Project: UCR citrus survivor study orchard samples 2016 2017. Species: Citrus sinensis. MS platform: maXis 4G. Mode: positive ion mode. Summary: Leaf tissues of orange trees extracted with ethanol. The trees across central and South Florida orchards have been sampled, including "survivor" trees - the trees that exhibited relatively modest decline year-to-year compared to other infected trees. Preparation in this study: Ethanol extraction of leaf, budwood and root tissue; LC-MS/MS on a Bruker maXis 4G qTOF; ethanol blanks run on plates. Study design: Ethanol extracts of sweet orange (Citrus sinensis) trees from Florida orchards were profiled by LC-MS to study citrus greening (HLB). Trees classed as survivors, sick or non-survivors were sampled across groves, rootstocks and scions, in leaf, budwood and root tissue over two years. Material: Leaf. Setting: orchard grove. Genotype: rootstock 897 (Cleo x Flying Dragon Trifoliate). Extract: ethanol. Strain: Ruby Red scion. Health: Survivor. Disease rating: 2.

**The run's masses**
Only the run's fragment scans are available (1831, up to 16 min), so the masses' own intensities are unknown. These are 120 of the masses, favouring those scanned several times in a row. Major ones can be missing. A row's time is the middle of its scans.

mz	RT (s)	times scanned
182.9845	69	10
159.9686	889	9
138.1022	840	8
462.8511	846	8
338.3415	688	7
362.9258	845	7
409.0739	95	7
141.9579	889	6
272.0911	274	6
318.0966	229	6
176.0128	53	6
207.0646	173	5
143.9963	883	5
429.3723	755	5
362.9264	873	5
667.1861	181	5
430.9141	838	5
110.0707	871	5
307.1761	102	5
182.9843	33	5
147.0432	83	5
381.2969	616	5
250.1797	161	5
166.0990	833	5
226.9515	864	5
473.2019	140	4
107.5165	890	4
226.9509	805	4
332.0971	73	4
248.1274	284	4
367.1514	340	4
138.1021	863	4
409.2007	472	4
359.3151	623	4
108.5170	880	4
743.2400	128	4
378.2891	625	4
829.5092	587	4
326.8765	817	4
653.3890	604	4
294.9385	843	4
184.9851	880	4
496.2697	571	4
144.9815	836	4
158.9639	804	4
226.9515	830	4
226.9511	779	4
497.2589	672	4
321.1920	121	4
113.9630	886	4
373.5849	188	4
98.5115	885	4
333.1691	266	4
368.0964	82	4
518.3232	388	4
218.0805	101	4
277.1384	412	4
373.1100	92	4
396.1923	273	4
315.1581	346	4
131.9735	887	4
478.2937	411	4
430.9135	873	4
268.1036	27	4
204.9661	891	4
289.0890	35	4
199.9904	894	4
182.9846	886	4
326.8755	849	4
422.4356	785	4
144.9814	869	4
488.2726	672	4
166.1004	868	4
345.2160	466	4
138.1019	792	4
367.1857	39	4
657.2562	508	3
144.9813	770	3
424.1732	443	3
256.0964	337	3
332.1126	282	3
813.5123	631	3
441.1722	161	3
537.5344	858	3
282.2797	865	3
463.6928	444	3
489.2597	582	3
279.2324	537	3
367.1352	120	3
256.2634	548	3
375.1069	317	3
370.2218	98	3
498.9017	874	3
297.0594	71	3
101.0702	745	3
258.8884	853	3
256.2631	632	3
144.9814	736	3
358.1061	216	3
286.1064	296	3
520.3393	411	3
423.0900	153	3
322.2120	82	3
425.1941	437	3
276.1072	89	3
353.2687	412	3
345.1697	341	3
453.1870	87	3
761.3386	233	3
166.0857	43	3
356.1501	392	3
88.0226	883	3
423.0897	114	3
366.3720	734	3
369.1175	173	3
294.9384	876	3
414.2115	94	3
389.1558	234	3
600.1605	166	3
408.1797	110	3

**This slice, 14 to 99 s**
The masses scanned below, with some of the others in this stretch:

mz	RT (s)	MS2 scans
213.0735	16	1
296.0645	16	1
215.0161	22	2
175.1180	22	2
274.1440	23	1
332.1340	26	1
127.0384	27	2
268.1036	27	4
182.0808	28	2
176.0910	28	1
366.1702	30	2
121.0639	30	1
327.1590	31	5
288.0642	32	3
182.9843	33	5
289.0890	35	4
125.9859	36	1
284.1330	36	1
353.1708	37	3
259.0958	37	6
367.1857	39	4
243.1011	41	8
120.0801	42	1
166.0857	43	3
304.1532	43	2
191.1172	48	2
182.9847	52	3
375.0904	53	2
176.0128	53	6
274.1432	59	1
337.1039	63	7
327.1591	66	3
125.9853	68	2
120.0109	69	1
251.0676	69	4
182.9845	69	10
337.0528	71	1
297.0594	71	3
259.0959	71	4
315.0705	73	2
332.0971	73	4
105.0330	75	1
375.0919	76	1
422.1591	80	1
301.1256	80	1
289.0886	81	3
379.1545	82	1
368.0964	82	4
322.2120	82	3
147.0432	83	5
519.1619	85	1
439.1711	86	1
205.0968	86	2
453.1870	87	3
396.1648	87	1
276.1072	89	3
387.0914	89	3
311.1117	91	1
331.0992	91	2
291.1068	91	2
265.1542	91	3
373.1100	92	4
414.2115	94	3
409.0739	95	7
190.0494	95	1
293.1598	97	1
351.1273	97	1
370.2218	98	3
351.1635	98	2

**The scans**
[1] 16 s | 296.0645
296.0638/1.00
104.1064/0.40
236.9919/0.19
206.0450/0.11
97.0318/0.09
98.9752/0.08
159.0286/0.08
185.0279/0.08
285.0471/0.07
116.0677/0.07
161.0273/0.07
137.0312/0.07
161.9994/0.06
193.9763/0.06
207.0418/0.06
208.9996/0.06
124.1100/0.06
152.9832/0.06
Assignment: Losses from the precursor: C3H9N to 236.9919. Low-mass fragments fit 104.1064 C5H14NO+. Commonly read as 104.1064 (choline), though other structures fit. No confident formula. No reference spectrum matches.

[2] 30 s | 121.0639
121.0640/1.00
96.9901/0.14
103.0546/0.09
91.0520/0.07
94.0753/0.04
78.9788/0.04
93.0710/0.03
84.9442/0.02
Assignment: Ion formula probably C8H9O+.

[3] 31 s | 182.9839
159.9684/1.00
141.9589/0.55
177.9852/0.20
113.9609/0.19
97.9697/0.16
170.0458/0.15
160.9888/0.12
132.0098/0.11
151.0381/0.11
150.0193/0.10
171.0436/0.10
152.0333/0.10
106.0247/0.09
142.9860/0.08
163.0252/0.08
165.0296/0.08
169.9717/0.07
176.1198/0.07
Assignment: Likely inorganic or metal-containing ion. This scan alone may not settle the call.

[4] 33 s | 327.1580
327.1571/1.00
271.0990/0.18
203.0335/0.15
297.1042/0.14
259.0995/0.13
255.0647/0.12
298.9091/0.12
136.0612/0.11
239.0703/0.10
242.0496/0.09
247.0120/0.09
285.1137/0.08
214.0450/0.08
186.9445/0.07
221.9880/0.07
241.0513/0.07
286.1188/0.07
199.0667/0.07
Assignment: Likely formula C20H22O4 ([M+H]+, ion C20H23O4+).

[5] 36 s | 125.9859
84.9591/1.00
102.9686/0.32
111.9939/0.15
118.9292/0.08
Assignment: Reads as calcium adduct ion (CaC3H4NO2+).

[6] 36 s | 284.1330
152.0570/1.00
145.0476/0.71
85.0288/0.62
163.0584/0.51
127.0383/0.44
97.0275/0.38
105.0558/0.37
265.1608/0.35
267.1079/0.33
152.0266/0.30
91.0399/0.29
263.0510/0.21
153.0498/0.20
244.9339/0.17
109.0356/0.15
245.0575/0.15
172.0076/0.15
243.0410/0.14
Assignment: Ion formula probably C10H22NO8+. This scan alone may not settle the call. Much of the strong signal is not assigned to this ion.

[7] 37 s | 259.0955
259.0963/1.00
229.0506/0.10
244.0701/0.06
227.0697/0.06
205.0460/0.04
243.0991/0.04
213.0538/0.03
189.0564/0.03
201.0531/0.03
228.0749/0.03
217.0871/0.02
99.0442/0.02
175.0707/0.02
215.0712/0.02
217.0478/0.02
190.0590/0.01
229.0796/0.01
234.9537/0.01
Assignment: Likely formula C15H14O4 ([M+H]+, ion C15H15O4+).

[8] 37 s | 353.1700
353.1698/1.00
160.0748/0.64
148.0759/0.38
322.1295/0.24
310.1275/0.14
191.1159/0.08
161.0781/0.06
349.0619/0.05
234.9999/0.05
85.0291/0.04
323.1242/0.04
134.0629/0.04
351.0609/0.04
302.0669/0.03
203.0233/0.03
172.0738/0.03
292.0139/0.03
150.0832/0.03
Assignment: [M+H]+ of C17H24N2O6; a weak lead is CNCCc1c[nH]c2ccc(OC3OC(CO)C(O)C(O)C3O)cc12 or something close to it.
Peak formulas, by exact mass:
- 353.1698 = C17H25N2O6+ (precursor)
- 323.1242 = C15H19N2O6+
- 322.1295 = C16H20NO6+
- 310.1275 = C15H20NO6+
- 160.0748 = C10H10NO+
- 148.0759 = C9H10NO+
- 85.0291 = C4H5O2+

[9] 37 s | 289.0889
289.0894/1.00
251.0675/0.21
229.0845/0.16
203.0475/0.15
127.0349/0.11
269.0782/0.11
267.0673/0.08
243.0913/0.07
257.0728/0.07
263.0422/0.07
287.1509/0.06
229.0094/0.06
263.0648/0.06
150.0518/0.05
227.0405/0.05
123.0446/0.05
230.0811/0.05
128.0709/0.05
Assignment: Ion formula C10H18NaO8+; adduct and structure open. This scan alone may not settle the call.

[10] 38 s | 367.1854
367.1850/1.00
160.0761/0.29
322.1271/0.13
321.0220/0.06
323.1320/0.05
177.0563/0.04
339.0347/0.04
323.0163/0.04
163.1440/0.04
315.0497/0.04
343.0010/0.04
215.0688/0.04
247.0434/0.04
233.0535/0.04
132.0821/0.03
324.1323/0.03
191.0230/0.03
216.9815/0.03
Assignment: Ion formula C18H27N2O6+; adduct and structure open. This scan alone may not settle the call.

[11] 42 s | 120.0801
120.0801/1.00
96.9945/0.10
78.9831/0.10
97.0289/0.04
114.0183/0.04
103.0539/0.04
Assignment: Ion formula probably C8H10N+. This scan alone may not settle the call.

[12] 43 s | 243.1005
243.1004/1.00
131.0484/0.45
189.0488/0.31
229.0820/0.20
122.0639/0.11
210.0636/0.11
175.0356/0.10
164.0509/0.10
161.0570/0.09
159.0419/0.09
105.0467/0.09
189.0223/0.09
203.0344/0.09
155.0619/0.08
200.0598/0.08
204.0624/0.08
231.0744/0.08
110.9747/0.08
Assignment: Ion formula C15H15O3+; adduct and structure open. This scan alone may not settle the call.

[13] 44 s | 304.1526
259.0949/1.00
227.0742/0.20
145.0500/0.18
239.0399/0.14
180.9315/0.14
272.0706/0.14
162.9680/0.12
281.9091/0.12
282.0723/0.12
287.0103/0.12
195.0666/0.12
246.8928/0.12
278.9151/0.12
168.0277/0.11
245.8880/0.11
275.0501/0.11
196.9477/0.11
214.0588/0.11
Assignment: Ion formula probably C17H22NO4+. This scan alone may not settle the call. Much of the strong signal is not assigned to this ion.

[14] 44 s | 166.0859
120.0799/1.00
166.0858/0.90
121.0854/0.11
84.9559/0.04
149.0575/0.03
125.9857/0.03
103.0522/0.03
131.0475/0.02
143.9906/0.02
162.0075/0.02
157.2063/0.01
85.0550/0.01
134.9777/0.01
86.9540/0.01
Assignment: C9H11NO2, seen as [M+H]+; assigned to Phenylalanine, NC(Cc1ccccc1)C(=O)O. Class: Carboxylic acids and derivatives. This scan alone may not settle the call.
Candidates for C9H11NO2 [M+H]+, with the chance of each:
- Phenylalanine, NC(Cc1ccccc1)C(=O)O 92%
- none of these 8%
Peak formulas, by exact mass:
- 166.0858 = C9H12NO2+ (precursor)
- 120.0799 = C8H10N+ phenylalanine immonium

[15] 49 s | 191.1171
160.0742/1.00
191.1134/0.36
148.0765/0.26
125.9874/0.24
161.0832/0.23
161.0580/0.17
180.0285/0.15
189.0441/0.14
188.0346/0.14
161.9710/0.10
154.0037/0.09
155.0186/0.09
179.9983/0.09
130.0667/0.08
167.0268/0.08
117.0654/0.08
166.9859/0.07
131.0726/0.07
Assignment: Likely formula C11H14N2O ([M+H]+, ion C11H15N2O+). Class: Indoles and derivatives.
Candidates for C11H14N2O [M+H]+, with the chance of each:
- Norpsilocin, CNCCc1c[nH]c2cccc(O)c12 32%
- N-Methylserotonin, CNCCc1c[nH]c2ccc(O)cc12 12%
- alline, CN1CCC2(O)c3ccccc3NC12 4%
- none of these 52%
Peak formulas, by exact mass:
- 160.0742 = C10H10NO+
- 148.0765 = C9H10NO+

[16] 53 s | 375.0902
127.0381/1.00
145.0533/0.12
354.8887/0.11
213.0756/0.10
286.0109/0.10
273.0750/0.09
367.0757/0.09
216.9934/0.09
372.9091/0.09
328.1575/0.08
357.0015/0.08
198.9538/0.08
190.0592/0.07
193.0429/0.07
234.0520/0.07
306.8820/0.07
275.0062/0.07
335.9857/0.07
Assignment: Likely formula C15H18O11 ([M+H]+, ion C15H19O11+). This scan alone may not settle the call.
Peak formulas, by exact mass:
- 213.0756 = C10H13O5+
- 127.0381 = C6H7O3+

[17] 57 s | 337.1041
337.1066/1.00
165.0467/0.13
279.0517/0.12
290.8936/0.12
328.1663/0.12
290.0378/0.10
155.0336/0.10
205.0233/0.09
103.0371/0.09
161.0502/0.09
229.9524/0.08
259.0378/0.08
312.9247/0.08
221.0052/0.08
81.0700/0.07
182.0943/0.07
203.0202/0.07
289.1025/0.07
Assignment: Ion formula probably C18H18NaO5+. This scan alone may not settle the call.

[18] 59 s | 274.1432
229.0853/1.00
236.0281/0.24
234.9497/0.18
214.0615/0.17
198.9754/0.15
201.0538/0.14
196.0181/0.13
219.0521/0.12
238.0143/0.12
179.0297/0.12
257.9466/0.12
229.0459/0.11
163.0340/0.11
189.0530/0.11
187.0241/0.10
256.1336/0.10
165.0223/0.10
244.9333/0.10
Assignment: Likely formula C16H19NO3 ([M+H]+, ion C16H20NO3+).
Peak formulas, by exact mass:
- 256.1336 = C16H18NO2+
- 229.0853 = C14H13O3+
- 201.0538 = C12H9O3+
- 189.0530 = C11H9O3+

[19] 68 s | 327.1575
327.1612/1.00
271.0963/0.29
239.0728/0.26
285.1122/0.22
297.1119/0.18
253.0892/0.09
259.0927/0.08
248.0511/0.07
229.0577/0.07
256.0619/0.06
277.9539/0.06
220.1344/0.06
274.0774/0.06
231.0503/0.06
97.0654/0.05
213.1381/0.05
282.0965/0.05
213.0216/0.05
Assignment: Ion formula C20H23O4+; adduct and structure open. This scan alone may not settle the call.

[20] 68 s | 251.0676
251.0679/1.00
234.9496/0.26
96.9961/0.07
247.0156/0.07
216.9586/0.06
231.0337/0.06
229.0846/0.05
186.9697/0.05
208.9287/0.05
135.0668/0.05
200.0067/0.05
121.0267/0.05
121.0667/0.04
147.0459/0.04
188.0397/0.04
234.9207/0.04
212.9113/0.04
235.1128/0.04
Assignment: Ion formula probably C14H12NaO3+. Another ion of the same compound would help confirm this.

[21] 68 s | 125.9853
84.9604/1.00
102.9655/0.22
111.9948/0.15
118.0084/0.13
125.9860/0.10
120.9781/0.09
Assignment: Reads as calcium adduct ion (CaC3H4NO2+). This scan alone may not settle the call.

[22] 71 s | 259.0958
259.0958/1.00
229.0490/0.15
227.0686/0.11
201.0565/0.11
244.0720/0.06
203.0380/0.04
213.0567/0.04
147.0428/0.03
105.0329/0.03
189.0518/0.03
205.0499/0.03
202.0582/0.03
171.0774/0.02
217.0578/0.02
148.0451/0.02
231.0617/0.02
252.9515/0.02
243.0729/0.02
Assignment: Likely formula C15H14O4 ([M+H]+, ion C15H15O4+). Class: Coumarins and derivatives.
Candidates for C15H14O4 [M+H]+, with the chance of each:
- 4-methoxy-8,8-dimethylpyrano[2,3-f]chromen-2-one, COc1cc(=O)oc2c3c(ccc12)OC(C)(C)C=C3 15%
- Xanthoxyletin, COc1c2c(cc3oc(=O)ccc13)OC(C)(C)C=C2 11%
- 5-Methoxyseselin, COc1cc2c(c3oc(=O)ccc13)C=CC(C)(C)O2 6%
- Alloxanthoxyletin, COc1cc2oc(=O)ccc2c2c1C=CC(C)(C)O2 4%
- none of these 64%
Peak formulas, by exact mass:
- 259.0958 = C15H15O4+ (precursor)
- 229.0490 = C13H9O4+
- 227.0686 = C14H11O3+
- 205.0499 = C11H9O4+
- 147.0428 = C9H7O2+
- 105.0329 = C7H5O+

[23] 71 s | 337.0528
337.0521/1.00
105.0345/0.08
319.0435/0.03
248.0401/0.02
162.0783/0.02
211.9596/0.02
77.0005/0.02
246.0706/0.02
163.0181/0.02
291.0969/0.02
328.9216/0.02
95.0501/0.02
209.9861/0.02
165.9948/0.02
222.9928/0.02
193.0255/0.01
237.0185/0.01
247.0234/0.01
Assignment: Ion formula C13H14NaO9+; adduct and structure open. Another ion of the same compound would help confirm this.

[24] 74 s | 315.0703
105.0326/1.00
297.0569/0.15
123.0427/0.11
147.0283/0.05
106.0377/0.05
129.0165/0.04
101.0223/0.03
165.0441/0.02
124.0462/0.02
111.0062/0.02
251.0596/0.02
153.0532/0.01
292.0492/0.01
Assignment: Tentatively 2-benzoyloxy-3,4,5-trihydroxyhexanedioic acid, O=C(OC(C(=O)O)C(O)C(O)C(O)C(=O)O)c1ccccc1 (C13H14O9, [M+H]+).
Candidates for C13H14O9 [M+H]+, with the chance of each:
- 2-benzoyloxy-3,4,5-trihydroxyhexanedioic acid, O=C(OC(C(=O)O)C(O)C(O)C(O)C(=O)O)c1ccccc1 65%
- none of these 35%
Peak formulas, by exact mass:
- 147.0283 = C5H7O5+
- 123.0427 = C7H7O2+
- 105.0326 = C7H5O+

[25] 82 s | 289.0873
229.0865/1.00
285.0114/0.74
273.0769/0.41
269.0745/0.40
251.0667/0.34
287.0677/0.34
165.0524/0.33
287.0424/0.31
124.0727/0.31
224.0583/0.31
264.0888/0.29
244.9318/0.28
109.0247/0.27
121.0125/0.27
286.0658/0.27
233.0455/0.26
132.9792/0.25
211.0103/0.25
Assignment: Losses from the precursor: C6H12O6 to 109.0247. No confident formula. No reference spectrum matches.

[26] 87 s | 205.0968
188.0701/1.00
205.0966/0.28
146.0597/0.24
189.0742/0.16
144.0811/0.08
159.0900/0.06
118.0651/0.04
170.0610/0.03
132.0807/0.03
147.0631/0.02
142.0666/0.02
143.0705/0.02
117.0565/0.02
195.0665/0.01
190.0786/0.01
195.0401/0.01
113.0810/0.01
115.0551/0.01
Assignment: Ion formula C11H13N2O2+; adduct and structure open. Class: Indoles and derivatives.
Peak formulas, by exact mass:
- 205.0966 = C11H13N2O2+ (precursor)
- 188.0701 = C11H10NO2+
- 146.0597 = C9H8NO+
- 144.0811 = C10H10N+

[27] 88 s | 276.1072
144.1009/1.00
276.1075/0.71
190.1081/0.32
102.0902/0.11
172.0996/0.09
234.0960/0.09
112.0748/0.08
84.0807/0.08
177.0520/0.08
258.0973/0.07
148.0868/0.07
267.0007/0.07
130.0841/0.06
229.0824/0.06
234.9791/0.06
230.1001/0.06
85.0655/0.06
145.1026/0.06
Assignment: Likely formula C11H17NO7 ([M+H]+, ion C11H18NO7+). Class: Carboxylic acids and derivatives.
Peak formulas, by exact mass:
- 276.1075 = C11H18NO7+ (precursor)
- 258.0973 = C11H16NO6+
- 234.0960 = C9H16NO6+
- 230.1001 = C10H16NO5+
- 190.1081 = C8H16NO4+
- 144.1009 = C7H14NO2+
- 112.0748 = C6H10NO+
- 102.0902 = C5H12NO+
- 85.0655 = C5H9O+
- 84.0807 = C5H10N+

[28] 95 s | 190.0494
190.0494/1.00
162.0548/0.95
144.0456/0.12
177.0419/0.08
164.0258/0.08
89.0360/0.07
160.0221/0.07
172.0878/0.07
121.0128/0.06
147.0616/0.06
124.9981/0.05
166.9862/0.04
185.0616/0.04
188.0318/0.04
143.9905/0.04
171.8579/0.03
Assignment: Likely formula C10H7NO3 ([M+H]+, ion C10H8NO3+).
Candidates for C10H7NO3 [M+H]+, with the chance of each:
- Kynurenic acid, O=C(O)c1cc(=O)c2ccccc2[nH]1 22%
- 8-hydroxy-2-quinolinecarboxylic acid, O=C(O)c1ccc2cccc(O)c2n1 7%
- none of these 71%
Peak formulas, by exact mass:
- 190.0494 = C10H8NO3+ (precursor)
- 162.0548 = C9H8NO2+
- 144.0456 = C9H6NO+

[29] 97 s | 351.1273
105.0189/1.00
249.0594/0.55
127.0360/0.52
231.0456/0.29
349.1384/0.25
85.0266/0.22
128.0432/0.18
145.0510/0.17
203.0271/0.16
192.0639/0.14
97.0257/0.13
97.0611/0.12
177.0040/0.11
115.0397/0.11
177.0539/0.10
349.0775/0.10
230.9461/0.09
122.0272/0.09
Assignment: Ion formula probably C14H23O10+. This scan alone may not settle the call.

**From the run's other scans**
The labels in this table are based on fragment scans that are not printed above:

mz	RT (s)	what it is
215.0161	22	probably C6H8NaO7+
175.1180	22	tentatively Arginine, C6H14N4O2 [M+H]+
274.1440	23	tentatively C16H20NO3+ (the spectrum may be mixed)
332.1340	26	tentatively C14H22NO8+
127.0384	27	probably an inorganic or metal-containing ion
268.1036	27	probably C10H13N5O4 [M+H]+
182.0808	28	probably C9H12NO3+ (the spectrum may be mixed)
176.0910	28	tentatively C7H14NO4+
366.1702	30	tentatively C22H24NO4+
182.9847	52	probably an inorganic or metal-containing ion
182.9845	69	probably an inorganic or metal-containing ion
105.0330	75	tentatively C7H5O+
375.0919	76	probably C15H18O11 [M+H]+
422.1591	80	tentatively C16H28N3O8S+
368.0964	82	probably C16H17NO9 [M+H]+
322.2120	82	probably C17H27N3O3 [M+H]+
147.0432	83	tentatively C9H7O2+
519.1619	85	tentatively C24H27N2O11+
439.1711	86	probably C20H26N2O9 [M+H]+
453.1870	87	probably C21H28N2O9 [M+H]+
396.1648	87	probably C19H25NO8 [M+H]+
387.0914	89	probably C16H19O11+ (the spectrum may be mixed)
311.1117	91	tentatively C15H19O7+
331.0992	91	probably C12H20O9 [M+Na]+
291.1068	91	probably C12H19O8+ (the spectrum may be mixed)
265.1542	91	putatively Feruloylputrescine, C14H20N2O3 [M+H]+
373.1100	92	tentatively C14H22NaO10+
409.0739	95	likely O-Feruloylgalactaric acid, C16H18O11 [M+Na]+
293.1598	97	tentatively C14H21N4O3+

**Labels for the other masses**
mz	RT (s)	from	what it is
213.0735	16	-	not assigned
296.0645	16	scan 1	not assigned
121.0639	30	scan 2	tentatively C8H9O+
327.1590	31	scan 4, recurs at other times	probably C20H22O4 [M+H]+ (perhaps background, or a peak's tail)
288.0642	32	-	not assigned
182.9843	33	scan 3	probably an inorganic or metal-containing ion
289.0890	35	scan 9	probably C10H18NaO8+
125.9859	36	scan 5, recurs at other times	probably a calcium adduct ion (perhaps background, or a peak's tail)
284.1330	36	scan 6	tentatively C10H22NO8+ (the spectrum may be mixed)
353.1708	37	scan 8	tentatively CNCCc1c[nH]c2ccc(OC3OC(CO)C(O)C(O)C3O)cc12 or an isomer, C17H24N2O6 [M+H]+
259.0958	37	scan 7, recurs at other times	probably C15H14O4 [M+H]+ (perhaps background, or a peak's tail)
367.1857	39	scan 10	probably C18H27N2O6+
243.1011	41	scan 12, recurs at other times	probably C15H15O3+ (perhaps background, or a peak's tail)
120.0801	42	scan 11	tentatively C8H10N+
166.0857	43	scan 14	likely Phenylalanine, C9H11NO2 [M+H]+
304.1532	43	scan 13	tentatively C17H22NO4+ (the spectrum may be mixed)
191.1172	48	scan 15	probably C11H14N2O [M+H]+
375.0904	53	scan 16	probably C15H18O11 [M+H]+
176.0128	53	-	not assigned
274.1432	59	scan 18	probably C16H19NO3 [M+H]+
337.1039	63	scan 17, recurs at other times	tentatively C18H18NaO5+ (perhaps background, or a peak's tail)
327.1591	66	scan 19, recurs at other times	probably C20H23O4+ (perhaps background, or a peak's tail)
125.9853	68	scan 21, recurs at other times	probably a calcium adduct ion (perhaps background, or a peak's tail)
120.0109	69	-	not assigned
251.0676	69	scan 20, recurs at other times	tentatively C14H12NaO3+ (perhaps background, or a peak's tail)
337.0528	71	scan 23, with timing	probably [M+Na]+ of the molecule that gives 315.0705 (C13H14O9)
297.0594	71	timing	probably [M+H-H2O]+ of the molecule that gives 315.0705 (C13H14O9)
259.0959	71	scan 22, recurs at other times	probably C15H14O4 [M+H]+ (perhaps background, or a peak's tail)
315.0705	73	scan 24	tentatively 2-benzoyloxy-3,4,5-trihydroxyhexanedioic acid, C13H14O9 [M+H]+
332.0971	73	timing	probably [M+NH4]+ of the molecule that gives 315.0705 (C13H14O9)
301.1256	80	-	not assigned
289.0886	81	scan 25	not assigned
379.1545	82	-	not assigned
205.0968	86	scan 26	C11H13N2O2+
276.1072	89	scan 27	probably C11H17NO7 [M+H]+
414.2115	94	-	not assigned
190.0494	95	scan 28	probably C10H7NO3 [M+H]+
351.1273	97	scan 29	tentatively C14H23O10+
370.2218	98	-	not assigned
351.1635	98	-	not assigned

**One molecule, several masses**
- At 73 s, 4 masses probably come from one molecule, tentatively 2-benzoyloxy-3,4,5-trihydroxyhexanedioic acid (C13H14O9): 315.0705 [M+H]+, 337.0528 [M+Na]+, 332.0971 [M+NH4]+ and 297.0594 [M+H-H2O]+.